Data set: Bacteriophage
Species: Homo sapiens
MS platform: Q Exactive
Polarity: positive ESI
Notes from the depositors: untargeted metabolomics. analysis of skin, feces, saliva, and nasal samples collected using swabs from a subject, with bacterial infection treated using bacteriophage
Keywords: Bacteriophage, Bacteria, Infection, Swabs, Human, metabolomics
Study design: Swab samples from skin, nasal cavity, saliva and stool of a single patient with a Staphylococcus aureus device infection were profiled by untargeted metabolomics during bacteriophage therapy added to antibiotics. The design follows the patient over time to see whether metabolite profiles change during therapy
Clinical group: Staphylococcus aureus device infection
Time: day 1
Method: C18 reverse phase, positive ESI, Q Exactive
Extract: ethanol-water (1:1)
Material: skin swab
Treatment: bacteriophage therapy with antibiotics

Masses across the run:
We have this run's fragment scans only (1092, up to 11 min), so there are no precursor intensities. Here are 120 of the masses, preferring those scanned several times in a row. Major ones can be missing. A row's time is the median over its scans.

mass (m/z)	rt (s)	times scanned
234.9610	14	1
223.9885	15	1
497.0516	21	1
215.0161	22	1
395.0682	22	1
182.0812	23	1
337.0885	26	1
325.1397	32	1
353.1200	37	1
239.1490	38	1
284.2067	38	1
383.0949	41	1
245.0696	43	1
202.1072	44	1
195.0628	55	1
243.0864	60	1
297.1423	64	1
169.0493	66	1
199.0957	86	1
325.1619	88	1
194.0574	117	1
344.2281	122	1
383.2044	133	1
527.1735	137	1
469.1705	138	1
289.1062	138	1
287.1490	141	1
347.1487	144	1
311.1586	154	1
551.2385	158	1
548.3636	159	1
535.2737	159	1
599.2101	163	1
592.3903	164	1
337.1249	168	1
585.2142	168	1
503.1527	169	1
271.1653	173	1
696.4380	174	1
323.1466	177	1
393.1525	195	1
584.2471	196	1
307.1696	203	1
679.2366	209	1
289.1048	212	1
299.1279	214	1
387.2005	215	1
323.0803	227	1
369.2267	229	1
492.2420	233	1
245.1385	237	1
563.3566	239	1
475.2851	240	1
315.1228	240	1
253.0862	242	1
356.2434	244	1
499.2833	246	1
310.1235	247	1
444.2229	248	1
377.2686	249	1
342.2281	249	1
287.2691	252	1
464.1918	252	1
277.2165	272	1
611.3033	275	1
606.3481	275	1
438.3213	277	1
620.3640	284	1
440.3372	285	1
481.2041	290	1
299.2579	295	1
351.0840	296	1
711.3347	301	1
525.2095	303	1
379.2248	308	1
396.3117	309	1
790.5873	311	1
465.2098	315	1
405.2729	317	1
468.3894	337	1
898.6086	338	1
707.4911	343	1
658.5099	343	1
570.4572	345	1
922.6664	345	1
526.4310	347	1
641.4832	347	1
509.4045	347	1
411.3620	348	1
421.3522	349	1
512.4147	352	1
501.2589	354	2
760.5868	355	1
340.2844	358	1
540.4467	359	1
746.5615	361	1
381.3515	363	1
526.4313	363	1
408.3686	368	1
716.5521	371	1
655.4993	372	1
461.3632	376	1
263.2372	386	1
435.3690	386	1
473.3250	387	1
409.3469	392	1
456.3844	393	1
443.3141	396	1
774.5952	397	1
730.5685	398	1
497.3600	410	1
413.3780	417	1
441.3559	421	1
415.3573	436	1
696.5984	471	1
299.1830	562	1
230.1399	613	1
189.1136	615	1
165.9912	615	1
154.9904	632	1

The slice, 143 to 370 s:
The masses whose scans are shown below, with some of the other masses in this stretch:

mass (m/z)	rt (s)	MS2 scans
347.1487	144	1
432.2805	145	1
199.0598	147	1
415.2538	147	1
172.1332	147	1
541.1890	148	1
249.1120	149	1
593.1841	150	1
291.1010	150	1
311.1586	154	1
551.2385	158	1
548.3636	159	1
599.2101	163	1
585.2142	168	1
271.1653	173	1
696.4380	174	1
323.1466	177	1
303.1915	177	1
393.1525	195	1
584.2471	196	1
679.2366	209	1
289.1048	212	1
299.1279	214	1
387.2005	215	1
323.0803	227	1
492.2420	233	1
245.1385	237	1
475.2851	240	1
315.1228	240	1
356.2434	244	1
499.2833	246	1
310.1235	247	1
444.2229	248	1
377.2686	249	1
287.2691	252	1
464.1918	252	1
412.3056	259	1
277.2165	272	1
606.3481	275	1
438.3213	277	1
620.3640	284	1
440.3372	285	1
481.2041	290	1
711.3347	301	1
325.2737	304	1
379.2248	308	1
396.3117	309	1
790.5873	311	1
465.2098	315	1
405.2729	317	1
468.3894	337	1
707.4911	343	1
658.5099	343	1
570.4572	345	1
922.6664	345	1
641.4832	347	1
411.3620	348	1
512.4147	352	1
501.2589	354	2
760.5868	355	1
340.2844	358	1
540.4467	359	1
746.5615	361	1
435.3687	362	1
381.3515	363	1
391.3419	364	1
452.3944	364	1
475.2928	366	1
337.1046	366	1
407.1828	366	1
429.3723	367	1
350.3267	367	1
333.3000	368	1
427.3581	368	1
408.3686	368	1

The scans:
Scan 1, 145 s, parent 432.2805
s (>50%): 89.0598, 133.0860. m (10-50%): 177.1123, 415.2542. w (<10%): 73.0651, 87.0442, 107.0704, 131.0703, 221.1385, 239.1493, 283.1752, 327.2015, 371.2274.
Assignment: [M+NH4]+ of C18H38O10, probably Nonaethylene glycol, OCCOCCOCCOCCOCCOCCOCCOCCOCCO. Estimated probability 0.88. Class: Organooxygen compounds.
Candidates for C18H38O10 [M+NH4]+, with the chance of each:
- Nonaethylene glycol, OCCOCCOCCOCCOCCOCCOCCOCCOCCO 0.88
- other 0.12
Fragment ions:
- 415.2542 C18H39O10+
- 177.1123 C8H17O4+ (piece *CCOCCOCCOCCO)
- 133.0860 C6H13O3+ (piece *CCOCCOCCO)
- 89.0598 C4H9O2+ (piece *CCOCCO)
- 87.0442 C4H7O2+

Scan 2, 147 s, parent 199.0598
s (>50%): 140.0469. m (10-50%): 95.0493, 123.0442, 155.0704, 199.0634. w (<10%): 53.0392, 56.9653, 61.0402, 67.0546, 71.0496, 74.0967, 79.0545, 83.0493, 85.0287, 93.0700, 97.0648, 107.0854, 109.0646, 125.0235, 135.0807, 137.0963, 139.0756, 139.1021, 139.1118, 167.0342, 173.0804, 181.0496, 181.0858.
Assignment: Neutral formula C9H10O5 ([M+H]+); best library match Syringic acid, SMILES COc1cc(C(=O)O)cc(OC)c1O. Belongs to Benzenoids / Benzene and substituted derivatives.
Fragment ions:
- 181.0496 C9H9O4+
- 167.0342 C8H7O4+
- 155.0704 C8H11O3+
- 140.0469 C7H8O3+•
- 125.0235 C6H5O3+
- 123.0442 C7H7O2+
- 95.0493 C6H7O+
- 67.0546 C5H7+
- 53.0392 C4H5+

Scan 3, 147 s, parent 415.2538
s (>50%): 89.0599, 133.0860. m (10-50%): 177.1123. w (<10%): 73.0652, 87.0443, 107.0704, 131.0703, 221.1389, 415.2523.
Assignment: Appears at about the same time as scan 1, and the two masses fit one molecule, C18H38O10, as [M+NH4]+ there and [M+H]+ here. C18H38O10, [M+H]+: Nonaethylene glycol or an isomer (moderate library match). OCCOCCOCCOCCOCCOCCOCCOCCOCCO. Compound class: Organic oxygen compounds / Organooxygen compounds.
Fragment ions:
- 415.2523 C18H39O10+ (precursor)
- 221.1389 C10H21O5+
- 177.1123 C8H17O4+
- 133.0860 C6H13O3+
- 131.0703 C6H11O3+
- 107.0704 C4H11O3+
- 89.0599 C4H9O2+
- 87.0443 C4H7O2+

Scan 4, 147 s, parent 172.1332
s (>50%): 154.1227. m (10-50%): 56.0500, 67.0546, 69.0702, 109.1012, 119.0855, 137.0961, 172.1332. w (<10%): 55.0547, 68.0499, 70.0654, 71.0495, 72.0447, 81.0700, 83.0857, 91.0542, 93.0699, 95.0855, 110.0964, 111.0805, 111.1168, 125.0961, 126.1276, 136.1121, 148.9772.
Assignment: The ion is C9H18NO2+. Possibly formed in the source. Estimated probability 1.00.
Fragment ions:
- 172.1332 C9H18NO2+ (precursor)
- 154.1227 C9H16NO+
- 137.0961 C9H13O+
- 136.1121 C9H14N+
- 119.0855 C9H11+
- 111.1168 C8H15+
- 109.1012 C8H13+
- 95.0855 C7H11+
- 93.0699 C7H9+
- 91.0542 C7H7+
- 69.0702 C5H9+
- 67.0546 C5H7+
- 56.0500 C3H6N+

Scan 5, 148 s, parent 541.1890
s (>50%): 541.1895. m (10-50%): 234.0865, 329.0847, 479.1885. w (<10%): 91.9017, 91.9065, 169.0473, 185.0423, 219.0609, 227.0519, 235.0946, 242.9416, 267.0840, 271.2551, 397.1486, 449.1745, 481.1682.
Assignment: Ion C23H34NaO13+, likely [M+Na]+ of C23H34O13; structure open. Estimated probability 0.99. Class: Saccharolipids.
Candidates for C23H34O13 [M+Na]+, with the chance of each:
- COc1cc(CCCO)cc(OC)c1OC1OC(COC(=O)CC(C)(O)CC(=O)O)C(O)C(O)C1O (in silico) 0.21
- other 0.79
Fragment ions:
- 541.1895 C23H34NaO13+ (precursor)
- 481.1682 C21H30NaO11+
- 479.1885 C22H32NaO10+
- 329.0847 C12H18NaO9+
- 267.0840 C11H16NaO6+
- 235.0946 C11H16NaO4+
- 234.0865 C11H15NaO4+•
- 227.0519 C8H12NaO6+
- 185.0423 C6H10NaO5+
- 169.0473 C6H10NaO4+

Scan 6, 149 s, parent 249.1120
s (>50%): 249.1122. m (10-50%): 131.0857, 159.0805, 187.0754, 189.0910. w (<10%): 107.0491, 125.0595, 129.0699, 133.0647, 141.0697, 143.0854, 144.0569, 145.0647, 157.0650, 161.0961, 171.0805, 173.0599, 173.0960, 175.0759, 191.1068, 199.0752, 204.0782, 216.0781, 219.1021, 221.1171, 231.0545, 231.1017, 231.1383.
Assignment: The ion is C14H17O4+. Estimated probability 1.00.
Fragment ions:
- 249.1122 C14H17O4+ (precursor)
- 231.1017 C14H15O3+
- 221.1171 C13H17O3+
- 219.1021 C13H15O3+
- 216.0781 C13H12O3+•
- 204.0782 C12H12O3+•
- 199.0752 C13H11O2+
- 191.1068 C12H15O2+
- 189.0910 C12H13O2+
- 187.0754 C12H11O2+
- 175.0759 C11H11O2+
- 173.0960 C12H13O+
- 173.0599 C11H9O2+
- 171.0805 C12H11O+
- 161.0961 C11H13O+
- 159.0805 C11H11O+
- 157.0650 C11H9O+
- 145.0647 C10H9O+
- 143.0854 C11H11+
- 141.0697 C11H9+
- 133.0647 C9H9O+
- 131.0857 C10H11+
- 129.0699 C10H9+
- 125.0595 C7H9O2+
- 107.0491 C7H7O+

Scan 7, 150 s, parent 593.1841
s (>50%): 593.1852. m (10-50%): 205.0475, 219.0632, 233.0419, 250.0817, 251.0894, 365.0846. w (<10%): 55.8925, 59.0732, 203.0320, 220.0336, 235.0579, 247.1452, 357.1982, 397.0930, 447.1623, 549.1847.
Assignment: Ion C26H34NaO14+, likely [M+Na]+ of C26H34O14; structure open. Estimated probability 0.95.
Candidates for C26H34O14 [M+Na]+, with the chance of each:
- COc1cc(C(=O)OCC2OC(Oc3c(OC)cc(CC(O)CO)cc3OC)C(O)C(O)C2O)cc(OC)c1O (in silico) 0.11
- other 0.89
Fragment ions:
- 593.1852 C26H34NaO14+ (precursor)
- 447.1623 C21H28NaO9+
- 365.0846 C15H18NaO9+
- 251.0894 C11H16NaO5+
- 250.0817 C11H15NaO5+•
- 235.0579 C10H12NaO5+
- 233.0419 C10H10NaO5+
- 220.0336 C9H9NaO5+•
- 219.0632 C10H12NaO4+
- 205.0475 C9H10NaO4+
- 203.0320 C9H8NaO4+

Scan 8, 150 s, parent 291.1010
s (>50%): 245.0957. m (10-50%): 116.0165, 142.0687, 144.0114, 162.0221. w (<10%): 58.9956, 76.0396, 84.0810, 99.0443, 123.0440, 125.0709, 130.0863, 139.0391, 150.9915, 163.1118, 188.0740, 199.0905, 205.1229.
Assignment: Ion C11H19N2O5S+, likely [M+H]+ of C11H18N2O5S; structure open. Estimated probability 0.93. Class: Carboxylic acids and derivatives.
Fragment ions:
- 245.0957 C10H17N2O3S+
- 188.0740 C8H14NO2S+
- 162.0221 C5H8NO3S+
- 144.0114 C5H6NO2S+
- 142.0687 C7H12NS+
- 130.0863 C6H12NO2+
- 116.0165 C4H6NOS+

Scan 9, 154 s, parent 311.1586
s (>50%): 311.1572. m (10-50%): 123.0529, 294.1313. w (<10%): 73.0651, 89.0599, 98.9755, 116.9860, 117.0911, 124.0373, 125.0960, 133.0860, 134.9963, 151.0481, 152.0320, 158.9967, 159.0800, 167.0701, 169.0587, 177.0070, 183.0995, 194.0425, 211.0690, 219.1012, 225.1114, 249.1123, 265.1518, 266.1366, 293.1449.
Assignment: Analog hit: 3-hydroxylauroyl glutamine | CCCCCCCCCC(O)CC(=O)NC(CCC(N)=O)C(=O)O | [M+Na]+ | delta -56.0626 | -C4H8. 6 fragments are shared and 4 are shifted. Formula C13H24N2O5, [M+Na]+. The scaffold is a hypothesis.
Fragment ions:
- 311.1572 C13H24N2NaO5+ (precursor)
- 294.1313 C13H21NNaO5+
- 266.1366 C12H21NNaO4+
- 211.0690 C7H12N2NaO4+
- 194.0425 C7H9NNaO4+
- 183.0995 C8H16NaO3+
- 169.0587 C5H10N2NaO3+
- 152.0320 C5H7NNaO3+
- 151.0481 C5H8N2NaO2+
- 123.0529 C4H8N2NaO+

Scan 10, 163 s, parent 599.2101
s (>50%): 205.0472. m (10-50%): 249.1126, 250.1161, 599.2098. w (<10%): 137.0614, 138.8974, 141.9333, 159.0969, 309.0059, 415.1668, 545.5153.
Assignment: Ion C29H36NaO12+, likely [M+Na]+ of C29H36O12; structure open. Estimated probability 0.94.
Fragment ions:
- 599.2098 C29H36NaO12+ (precursor)
- 309.0059 C7H10NaO12+
- 249.1126 C14H17O4+
- 205.0472 C9H10NaO4+

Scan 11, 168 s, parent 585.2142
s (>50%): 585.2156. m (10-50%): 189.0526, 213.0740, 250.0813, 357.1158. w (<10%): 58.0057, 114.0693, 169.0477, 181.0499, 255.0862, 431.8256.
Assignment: Ion C25H38NaO14+, likely [M+Na]+ of C25H38O14; structure open. Estimated probability 0.96. Class: Saccharolipids.
Candidates for C25H38O14 [M+Na]+, with the chance of each:
- CCOC(=O)CC(C)(O)CC(=O)OCC1OC(Oc2c(OC)cc(CC(O)CO)cc2OC)C(O)C(O)C1O (in silico) 0.18
- other 0.82
Fragment ions:
- 585.2156 C25H38NaO14+ (precursor)
- 357.1158 C14H22NaO9+
- 255.0862 C12H15O6+
- 250.0813 C11H15NaO5+•
- 213.0740 C8H14NaO5+
- 189.0526 C9H10NaO3+
- 181.0499 C9H9O4+
- 169.0477 C6H10NaO4+

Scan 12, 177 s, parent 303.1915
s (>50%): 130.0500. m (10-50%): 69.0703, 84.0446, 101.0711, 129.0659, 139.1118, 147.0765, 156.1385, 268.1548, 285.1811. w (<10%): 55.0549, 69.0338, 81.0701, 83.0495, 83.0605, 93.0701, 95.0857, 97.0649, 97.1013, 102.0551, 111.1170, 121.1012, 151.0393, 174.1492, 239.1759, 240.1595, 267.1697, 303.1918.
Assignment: Ion C14H27N2O5+, likely [M+H]+ of C14H26N2O5; structure open. Estimated probability 0.99. Class: Carboxylic acids and derivatives.
Fragment ions:
- 303.1918 C14H27N2O5+ (precursor)
- 285.1811 C14H25N2O4+
- 268.1548 C14H22NO4+
- 174.1492 C9H20NO2+
- 156.1385 C9H18NO+
- 147.0765 C5H11N2O3+
- 139.1118 C9H15O+
- 130.0500 C5H8NO3+
- 129.0659 C5H9N2O2+
- 111.1170 C8H15+
- 101.0711 C4H9N2O+
- 97.1013 C7H13+
- 84.0446 C4H6NO+
- 83.0605 C4H7N2+
- 69.0703 C5H9+

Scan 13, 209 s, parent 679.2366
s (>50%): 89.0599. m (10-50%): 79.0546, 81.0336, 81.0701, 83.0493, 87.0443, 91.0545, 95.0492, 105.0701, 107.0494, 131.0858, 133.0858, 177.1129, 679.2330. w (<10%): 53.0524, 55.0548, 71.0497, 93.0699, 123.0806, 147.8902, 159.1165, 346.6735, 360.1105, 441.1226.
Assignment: Formula candidates: C34H40NaO13+, score 0.20; C36H39O13+, score 0.11. By mass alone: 159.1165 C12H15+, 133.0858 C6H13O3+, 131.0858 C10H11+, 123.0806 C8H11O+, 107.0494 C7H7O+, 105.0701 C8H9+, 95.0492 C6H7O+, 93.0699 C7H9+, 91.0545 C7H7+, 89.0599 C4H9O2+, 87.0443 C4H7O2+, 83.0493 C5H7O+, 81.0701 C6H9+, 81.0336 C5H5O+, 79.0546 C6H7+, 71.0497 C4H7O+. Possible markers: 133.0858 (polyethylene glycol unit), 89.0599 (polyethylene glycol unit).

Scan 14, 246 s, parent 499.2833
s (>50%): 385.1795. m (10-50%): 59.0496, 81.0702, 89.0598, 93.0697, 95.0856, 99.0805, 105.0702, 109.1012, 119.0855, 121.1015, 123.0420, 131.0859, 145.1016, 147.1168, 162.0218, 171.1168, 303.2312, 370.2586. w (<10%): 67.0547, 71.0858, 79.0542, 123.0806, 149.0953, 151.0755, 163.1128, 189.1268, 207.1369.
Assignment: Formula candidates: C25H43N2O6S+, score 0.66. If C25H43N2O6S+: assigned product ions: 385.1795 C18H29N2O5S+, 370.2586 C20H36NO5+, 303.2312 C20H31O2+, 189.1268 C13H17O+, 171.1168 C13H15+, 163.1128 C11H15O+, 162.0218 C5H8NO3S+, 151.0755 C9H11O2+, 149.0953 C10H13O+, 147.1168 C11H15+, 145.1016 C11H13+, 131.0859 C10H11+, 123.0806 C8H11O+, 121.1015 C9H13+, 119.0855 C9H11+, 109.1012 C8H13+, 105.0702 C8H9+, 99.0805 C6H11O+, 95.0856 C7H11+, 93.0697 C7H9+, 81.0702 C6H9+, 79.0542 C6H7+, 71.0858 C5H11+, 67.0547 C5H7+, 59.0496 C3H7O+.

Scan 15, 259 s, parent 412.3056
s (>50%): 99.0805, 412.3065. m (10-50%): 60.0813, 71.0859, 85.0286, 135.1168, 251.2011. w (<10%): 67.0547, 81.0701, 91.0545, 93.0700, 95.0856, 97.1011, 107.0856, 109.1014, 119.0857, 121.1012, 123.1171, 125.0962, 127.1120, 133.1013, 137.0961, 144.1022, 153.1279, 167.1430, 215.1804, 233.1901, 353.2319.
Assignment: CAR 16:2;O, C23H41NO5, [M+H]+; acylcarnitine by its class-specific fragments.
Fragment ions:
- 412.3065 C23H42NO5+ (precursor)
- 353.2319 C20H33O5+
- 251.2011 C16H27O2+
- 233.1901 C16H25O+
- 215.1804 C16H23+
- 167.1430 C11H19O+
- 153.1279 C10H17O+
- 144.1022 C7H14NO2+
- 137.0961 C9H13O+
- 135.1168 C10H15+
- 133.1013 C10H13+
- 127.1120 C8H15O+
- 125.0962 C8H13O+
- 123.1171 C9H15+
- 121.1012 C9H13+
- 119.0857 C9H11+
- 109.1014 C8H13+
- 107.0856 C8H11+
- 99.0805 C6H11O+
- 97.1011 C7H13+
- 95.0856 C7H11+
- 93.0700 C7H9+
- 91.0545 C7H7+
- 85.0286 C4H5O2+
- 81.0701 C6H9+
- 71.0859 C5H11+
- 67.0547 C5H7+
- 60.0813 C3H10N+

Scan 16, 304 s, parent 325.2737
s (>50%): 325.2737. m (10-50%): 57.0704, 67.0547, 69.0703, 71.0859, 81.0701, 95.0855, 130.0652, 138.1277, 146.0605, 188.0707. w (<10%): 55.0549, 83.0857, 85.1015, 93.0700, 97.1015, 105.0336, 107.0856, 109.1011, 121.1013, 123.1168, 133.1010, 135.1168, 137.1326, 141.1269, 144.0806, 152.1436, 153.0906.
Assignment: Best ion formula, uncertain: C20H37O3+. Estimated probability 0.85.
Fragment ions:
- 325.2737 C20H37O3+ (precursor)
- 153.0906 C9H13O2+
- 141.1269 C9H17O+
- 137.1326 C10H17+
- 135.1168 C10H15+
- 133.1010 C10H13+
- 123.1168 C9H15+
- 121.1013 C9H13+
- 109.1011 C8H13+
- 107.0856 C8H11+
- 105.0336 C7H5O+
- 97.1015 C7H13+
- 95.0855 C7H11+
- 93.0700 C7H9+
- 85.1015 C6H13+
- 83.0857 C6H11+
- 81.0701 C6H9+
- 71.0859 C5H11+
- 69.0703 C5H9+
- 67.0547 C5H7+
- 57.0704 C4H9+
- 55.0549 C4H7+

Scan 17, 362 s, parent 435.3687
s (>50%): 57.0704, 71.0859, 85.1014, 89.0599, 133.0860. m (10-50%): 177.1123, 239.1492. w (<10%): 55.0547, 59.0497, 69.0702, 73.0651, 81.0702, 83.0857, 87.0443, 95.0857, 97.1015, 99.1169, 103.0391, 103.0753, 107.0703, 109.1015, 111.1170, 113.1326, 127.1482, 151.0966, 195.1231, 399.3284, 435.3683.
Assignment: Tentatively CCCCCCCCCCCCCCOCCOCCOCCOCCOCCO or a related isomer (C24H50O6, [M+H]+). Estimated probability 0.54. Class: Organooxygen compounds.
Fragment ions:
- 435.3683 C24H51O6+ (precursor)
- 239.1492 C10H23O6+
- 195.1231 C8H19O5+
- 103.0391 C4H7O3+
- 99.1169 C7H15+
- 85.1014 C6H13+
- 83.0857 C6H11+
- 71.0859 C5H11+
- 69.0702 C5H9+
- 57.0704 C4H9+

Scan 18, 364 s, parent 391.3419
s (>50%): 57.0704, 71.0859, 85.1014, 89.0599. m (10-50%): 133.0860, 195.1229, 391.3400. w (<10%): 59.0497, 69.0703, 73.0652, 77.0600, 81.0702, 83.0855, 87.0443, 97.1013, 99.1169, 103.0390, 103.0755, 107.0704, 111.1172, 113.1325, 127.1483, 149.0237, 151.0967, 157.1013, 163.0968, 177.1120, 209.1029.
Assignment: Tentatively 2-[2-[2-(2-tetradecoxyethoxy)ethoxy]ethoxy]ethanol, CCCCCCCCCCCCCCOCCOCCOCCOCCO or a related isomer (C22H46O5, [M+H]+). Estimated probability 0.64. Class: Organooxygen compounds.
Fragment ions:
- 391.3400 C22H47O5+ (precursor)
- 195.1229 C8H19O5+
- 163.0968 C7H15O4+
- 151.0967 C6H15O4+
- 107.0704 C4H11O3+
- 103.0390 C4H7O3+
- 99.1169 C7H15+
- 87.0443 C4H7O2+
- 85.1014 C6H13+
- 71.0859 C5H11+
- 69.0703 C5H9+
- 59.0497 C3H7O+
- 57.0704 C4H9+

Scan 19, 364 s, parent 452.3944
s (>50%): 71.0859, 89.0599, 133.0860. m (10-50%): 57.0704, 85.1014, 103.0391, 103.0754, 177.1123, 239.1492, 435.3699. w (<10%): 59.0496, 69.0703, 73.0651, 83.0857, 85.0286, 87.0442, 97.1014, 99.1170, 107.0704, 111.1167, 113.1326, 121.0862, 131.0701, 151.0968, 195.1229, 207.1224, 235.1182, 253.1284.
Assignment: Appears at about the same time as scan 17, and the two masses fit one molecule, C24H50O6, as [M+H]+ there and [M+NH4]+ here. Tentatively CCCCCCCCCCCCCCOCCOCCOCCOCCOCCO or a related isomer (C24H50O6, [M+NH4]+). Estimated probability 0.56. Class: Organooxygen compounds.
Fragment ions:
- 239.1492 C10H23O6+
- 207.1224 C9H19O5+
- 195.1229 C8H19O5+
- 151.0968 C6H15O4+
- 131.0701 C6H11O3+
- 121.0862 C5H13O3+
- 103.0754 C5H11O2+
- 103.0391 C4H7O3+
- 99.1170 C7H15+
- 87.0442 C4H7O2+
- 85.1014 C6H13+
- 83.0857 C6H11+
- 71.0859 C5H11+
- 59.0496 C3H7O+
- 57.0704 C4H9+

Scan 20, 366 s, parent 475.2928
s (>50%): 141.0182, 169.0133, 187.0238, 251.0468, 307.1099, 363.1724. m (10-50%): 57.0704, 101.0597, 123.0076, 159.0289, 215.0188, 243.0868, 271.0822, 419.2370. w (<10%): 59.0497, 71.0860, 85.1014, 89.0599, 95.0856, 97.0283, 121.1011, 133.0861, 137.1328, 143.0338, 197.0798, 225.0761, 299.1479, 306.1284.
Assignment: By mass alone: 159.0289 C6H7O5+, 141.0182 C6H5O4+, 101.0597 C5H9O2+, 89.0599 C4H9O2+, 57.0704 C4H9+.

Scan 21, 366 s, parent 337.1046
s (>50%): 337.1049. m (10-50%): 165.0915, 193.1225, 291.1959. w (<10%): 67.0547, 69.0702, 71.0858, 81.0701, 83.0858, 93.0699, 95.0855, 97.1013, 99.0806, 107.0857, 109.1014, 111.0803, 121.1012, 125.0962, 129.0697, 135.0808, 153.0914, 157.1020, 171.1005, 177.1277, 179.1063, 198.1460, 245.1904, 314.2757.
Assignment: Best ion formula, uncertain: C18H18NaO5+.

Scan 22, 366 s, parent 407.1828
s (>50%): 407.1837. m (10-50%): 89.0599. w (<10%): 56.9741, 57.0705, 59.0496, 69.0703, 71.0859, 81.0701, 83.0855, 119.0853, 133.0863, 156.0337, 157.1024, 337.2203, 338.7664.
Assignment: Best ion formula, uncertain: C23H28NaO5+. A better scan would help confirm this. Estimated probability 0.69.
Fragment ions:
- 407.1837 C23H28NaO5+ (precursor)
- 119.0853 C9H11+
- 83.0855 C6H11+
- 81.0701 C6H9+
- 71.0859 C5H11+
- 69.0703 C5H9+
- 59.0496 C3H7O+
- 57.0705 C4H9+

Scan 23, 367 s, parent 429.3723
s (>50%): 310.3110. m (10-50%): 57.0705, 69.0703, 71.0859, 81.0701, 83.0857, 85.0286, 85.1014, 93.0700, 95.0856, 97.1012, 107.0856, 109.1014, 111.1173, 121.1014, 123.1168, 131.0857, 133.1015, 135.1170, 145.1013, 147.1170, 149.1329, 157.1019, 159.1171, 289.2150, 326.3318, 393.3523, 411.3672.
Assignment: The ion is C29H49O2+. A better scan would help confirm this. Estimated probability 0.95.
Candidates for C29H48O2 [M+H]+, with the chance of each:
- 1alpha-Hydroxyvitamin D5, C=C1C(=CC=C2CCCC3(C)C2CCC3C(C)CCC(CC)C(C)C)CC(O)CC1O 0.06
- CCC(CCC(C)C1CCC2C3C(C=O)=C4CC(O)CCC4(C)C3CCC12C)C(C)C 0.06
- CCC(CCC(C)C1CCC2C3CCC45OC4C(=O)CCC5(C)C3CCC12C)C(C)C 0.03
- CCC(CCC(C)C1CCC2C3CC(=O)C4(O)CC=CCC4(C)C3CCC12C)C(C)C 0.03
- CCC(CCC(C)C1CCC2C3=CC4OC45CC(O)CCC5(C)C3CCC21C)C(C)C 0.03
- other 0.79
Fragment ions:
- 393.3523 C29H45+
- 159.1171 C12H15+
- 157.1019 C12H13+
- 149.1329 C11H17+
- 147.1170 C11H15+
- 145.1013 C11H13+
- 135.1170 C10H15+
- 133.1015 C10H13+
- 131.0857 C10H11+
- 123.1168 C9H15+
- 121.1014 C9H13+
- 111.1173 C8H15+
- 109.1014 C8H13+
- 107.0856 C8H11+
- 97.1012 C7H13+
- 95.0856 C7H11+
- 93.0700 C7H9+
- 85.1014 C6H13+
- 85.0286 C4H5O2+
- 83.0857 C6H11+
- 81.0701 C6H9+
- 71.0859 C5H11+
- 69.0703 C5H9+
- 57.0705 C4H9+

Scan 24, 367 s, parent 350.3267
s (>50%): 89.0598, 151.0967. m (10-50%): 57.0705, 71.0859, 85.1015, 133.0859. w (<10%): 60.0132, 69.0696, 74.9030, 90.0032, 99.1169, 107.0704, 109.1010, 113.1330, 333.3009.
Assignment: Tentatively 2-[2-(2-tridecoxyethoxy)ethoxy]ethanol, CCCCCCCCCCCCCOCCOCCOCCO or a related isomer (C19H40O4, [M+NH4]+). Estimated probability 0.59. Class: Organooxygen compounds.
Fragment ions:
- 333.3009 C19H41O4+
- 151.0967 C6H15O4+
- 107.0704 C4H11O3+
- 99.1169 C7H15+
- 85.1015 C6H13+
- 71.0859 C5H11+
- 57.0705 C4H9+

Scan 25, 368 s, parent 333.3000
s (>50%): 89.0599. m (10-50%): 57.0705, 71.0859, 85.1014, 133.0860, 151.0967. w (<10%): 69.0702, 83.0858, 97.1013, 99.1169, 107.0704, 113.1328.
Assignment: Appears at about the same time as scan 24, and the two masses fit one molecule, C19H40O4, as [M+NH4]+ there and [M+H]+ here. Tentatively 2-[2-(2-tridecoxyethoxy)ethoxy]ethanol, CCCCCCCCCCCCCOCCOCCOCCO or a related isomer (C19H40O4, [M+H]+). Estimated probability 0.65. Class: Organooxygen compounds.
Fragment ions:
- 151.0967 C6H15O4+
- 107.0704 C4H11O3+
- 85.1014 C6H13+
- 71.0859 C5H11+
- 57.0705 C4H9+

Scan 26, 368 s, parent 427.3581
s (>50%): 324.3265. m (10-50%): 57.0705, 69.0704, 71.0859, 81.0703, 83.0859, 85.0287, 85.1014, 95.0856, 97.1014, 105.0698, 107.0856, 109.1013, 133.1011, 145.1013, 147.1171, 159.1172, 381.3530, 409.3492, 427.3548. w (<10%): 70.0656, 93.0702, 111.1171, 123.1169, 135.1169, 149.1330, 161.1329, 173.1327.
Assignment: The ion is C29H47O2+. A better scan would help confirm this. Estimated probability 0.98.
Fragment ions:
- 427.3548 C29H47O2+ (precursor)
- 381.3530 C28H45+
- 173.1327 C13H17+
- 161.1329 C12H17+
- 159.1172 C12H15+
- 149.1330 C11H17+
- 147.1171 C11H15+
- 145.1013 C11H13+
- 135.1169 C10H15+
- 133.1011 C10H13+
- 123.1169 C9H15+
- 111.1171 C8H15+
- 109.1013 C8H13+
- 107.0856 C8H11+
- 105.0698 C8H9+
- 97.1014 C7H13+
- 95.0856 C7H11+
- 93.0702 C7H9+
- 85.1014 C6H13+
- 85.0287 C4H5O2+
- 83.0859 C6H11+
- 81.0703 C6H9+
- 71.0859 C5H11+
- 69.0704 C5H9+
- 57.0705 C4H9+

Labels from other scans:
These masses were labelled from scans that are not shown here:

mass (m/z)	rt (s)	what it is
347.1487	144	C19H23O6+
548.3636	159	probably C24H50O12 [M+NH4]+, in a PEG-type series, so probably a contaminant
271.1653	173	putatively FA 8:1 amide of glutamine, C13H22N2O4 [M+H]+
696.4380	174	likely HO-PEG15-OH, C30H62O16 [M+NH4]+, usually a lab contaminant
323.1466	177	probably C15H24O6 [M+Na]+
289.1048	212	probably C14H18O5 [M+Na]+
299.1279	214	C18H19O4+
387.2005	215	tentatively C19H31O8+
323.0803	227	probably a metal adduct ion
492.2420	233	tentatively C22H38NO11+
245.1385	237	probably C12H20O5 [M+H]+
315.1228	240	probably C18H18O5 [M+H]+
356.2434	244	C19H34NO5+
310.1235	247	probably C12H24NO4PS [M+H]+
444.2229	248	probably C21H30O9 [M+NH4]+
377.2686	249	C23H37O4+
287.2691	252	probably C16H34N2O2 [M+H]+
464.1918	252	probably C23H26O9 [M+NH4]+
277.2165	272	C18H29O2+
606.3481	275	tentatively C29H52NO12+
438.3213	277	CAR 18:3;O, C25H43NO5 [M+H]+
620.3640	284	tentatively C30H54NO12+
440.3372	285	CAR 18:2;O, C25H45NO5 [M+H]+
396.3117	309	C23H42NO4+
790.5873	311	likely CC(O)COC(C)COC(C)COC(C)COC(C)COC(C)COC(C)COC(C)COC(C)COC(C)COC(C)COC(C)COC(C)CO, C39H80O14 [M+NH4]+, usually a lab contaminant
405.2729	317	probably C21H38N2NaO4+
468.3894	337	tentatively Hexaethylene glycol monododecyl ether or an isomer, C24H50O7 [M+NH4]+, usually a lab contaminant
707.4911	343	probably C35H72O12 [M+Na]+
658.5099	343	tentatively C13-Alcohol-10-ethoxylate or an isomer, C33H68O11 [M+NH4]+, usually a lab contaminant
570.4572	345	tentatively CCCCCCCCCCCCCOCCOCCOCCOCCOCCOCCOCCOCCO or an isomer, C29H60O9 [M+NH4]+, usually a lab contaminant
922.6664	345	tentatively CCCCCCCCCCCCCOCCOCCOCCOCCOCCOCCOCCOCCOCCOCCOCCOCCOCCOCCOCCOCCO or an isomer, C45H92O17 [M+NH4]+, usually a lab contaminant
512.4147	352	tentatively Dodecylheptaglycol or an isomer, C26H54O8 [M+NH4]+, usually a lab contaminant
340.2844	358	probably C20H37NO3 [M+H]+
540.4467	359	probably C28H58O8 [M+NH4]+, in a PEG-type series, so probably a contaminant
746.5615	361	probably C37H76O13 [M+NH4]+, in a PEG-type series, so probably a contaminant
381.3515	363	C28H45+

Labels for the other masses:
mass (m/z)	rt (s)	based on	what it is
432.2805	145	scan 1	likely Nonaethylene glycol, C18H38O10 [M+NH4]+, usually a lab contaminant
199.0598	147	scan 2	putatively Syringic acid, C9H10O5 [M+H]+
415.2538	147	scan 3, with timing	probably [M+H]+ of the molecule that gives 432.2805 (likely Nonaethylene glycol), usually a lab contaminant
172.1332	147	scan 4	C9H18NO2+
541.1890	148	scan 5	probably C23H34O13 [M+Na]+
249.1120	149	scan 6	C14H17O4+
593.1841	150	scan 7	probably C26H34O14 [M+Na]+
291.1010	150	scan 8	probably C11H18N2O5S [M+H]+
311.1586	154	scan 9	probably C13H24N2O5 [M+Na]+
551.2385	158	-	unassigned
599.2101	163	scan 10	probably C29H36O12 [M+Na]+
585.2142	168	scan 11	probably C25H38O14 [M+Na]+
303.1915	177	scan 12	probably C14H26N2O5 [M+H]+
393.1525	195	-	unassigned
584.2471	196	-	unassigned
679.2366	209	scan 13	unassigned
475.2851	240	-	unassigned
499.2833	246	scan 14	unassigned
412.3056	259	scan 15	CAR 16:2;O, C23H41NO5 [M+H]+
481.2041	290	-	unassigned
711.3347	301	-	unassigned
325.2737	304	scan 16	tentatively C20H37O3+
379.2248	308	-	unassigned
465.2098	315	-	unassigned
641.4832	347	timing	probably [M+H]+ of the molecule that gives 658.5099 (tentatively C13-Alcohol-10-ethoxylate or an isomer), usually a lab contaminant
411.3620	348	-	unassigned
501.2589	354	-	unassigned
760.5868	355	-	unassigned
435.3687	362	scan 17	tentatively CCCCCCCCCCCCCCOCCOCCOCCOCCOCCO or an isomer, C24H50O6 [M+H]+, usually a lab contaminant
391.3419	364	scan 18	tentatively 2-[2-[2-(2-tetradecoxyethoxy)ethoxy]ethoxy]ethanol or an isomer, C22H46O5 [M+H]+, usually a lab contaminant
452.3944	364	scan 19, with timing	probably [M+NH4]+ of the molecule that gives 435.3687 (tentatively CCCCCCCCCCCCCCOCCOCCOCCOCCOCCO or an isomer), usually a lab contaminant
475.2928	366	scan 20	unassigned
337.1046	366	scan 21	tentatively C18H18NaO5+
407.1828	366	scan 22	tentatively C23H28NaO5+
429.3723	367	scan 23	probably C29H49O2+
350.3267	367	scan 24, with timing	probably [M+NH4]+ of the molecule that gives 333.3000 (tentatively 2-[2-(2-tridecoxyethoxy)ethoxy]ethanol or an isomer), usually a lab contaminant
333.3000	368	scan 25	tentatively 2-[2-(2-tridecoxyethoxy)ethoxy]ethanol or an isomer, C19H40O4 [M+H]+, usually a lab contaminant
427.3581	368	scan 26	probably C29H47O2+
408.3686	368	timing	probably [M+NH4]+ of the molecule that gives 391.3419 (C22H46O5), usually a lab contaminant

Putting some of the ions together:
- At 145 s, 2 masses probably come from one molecule, likely Nonaethylene glycol (C18H38O10), usually a lab contaminant: 432.2805 [M+NH4]+ and 415.2538 [M+H]+.
- At 343 s, 2 masses probably come from one molecule, tentatively C13-Alcohol-10-ethoxylate or an isomer (C33H68O11), usually a lab contaminant: 658.5099 [M+NH4]+ and 641.4832 [M+H]+.
- At 362 s, 2 masses probably come from one molecule, tentatively CCCCCCCCCCCCCCOCCOCCOCCOCCOCCO or an isomer (C24H50O6), usually a lab contaminant: 435.3687 [M+H]+ and 452.3944 [M+NH4]+.
- At 364 s, 2 masses probably come from one molecule, tentatively 2-[2-[2-(2-tetradecoxyethoxy)ethoxy]ethoxy]ethanol or an isomer (C22H46O5), usually a lab contaminant: 391.3419 [M+H]+ and 408.3686 [M+NH4]+.
- At 368 s, 2 masses probably come from one molecule, tentatively 2-[2-(2-tridecoxyethoxy)ethoxy]ethanol or an isomer (C19H40O4), usually a lab contaminant: 333.3000 [M+H]+ and 350.3267 [M+NH4]+.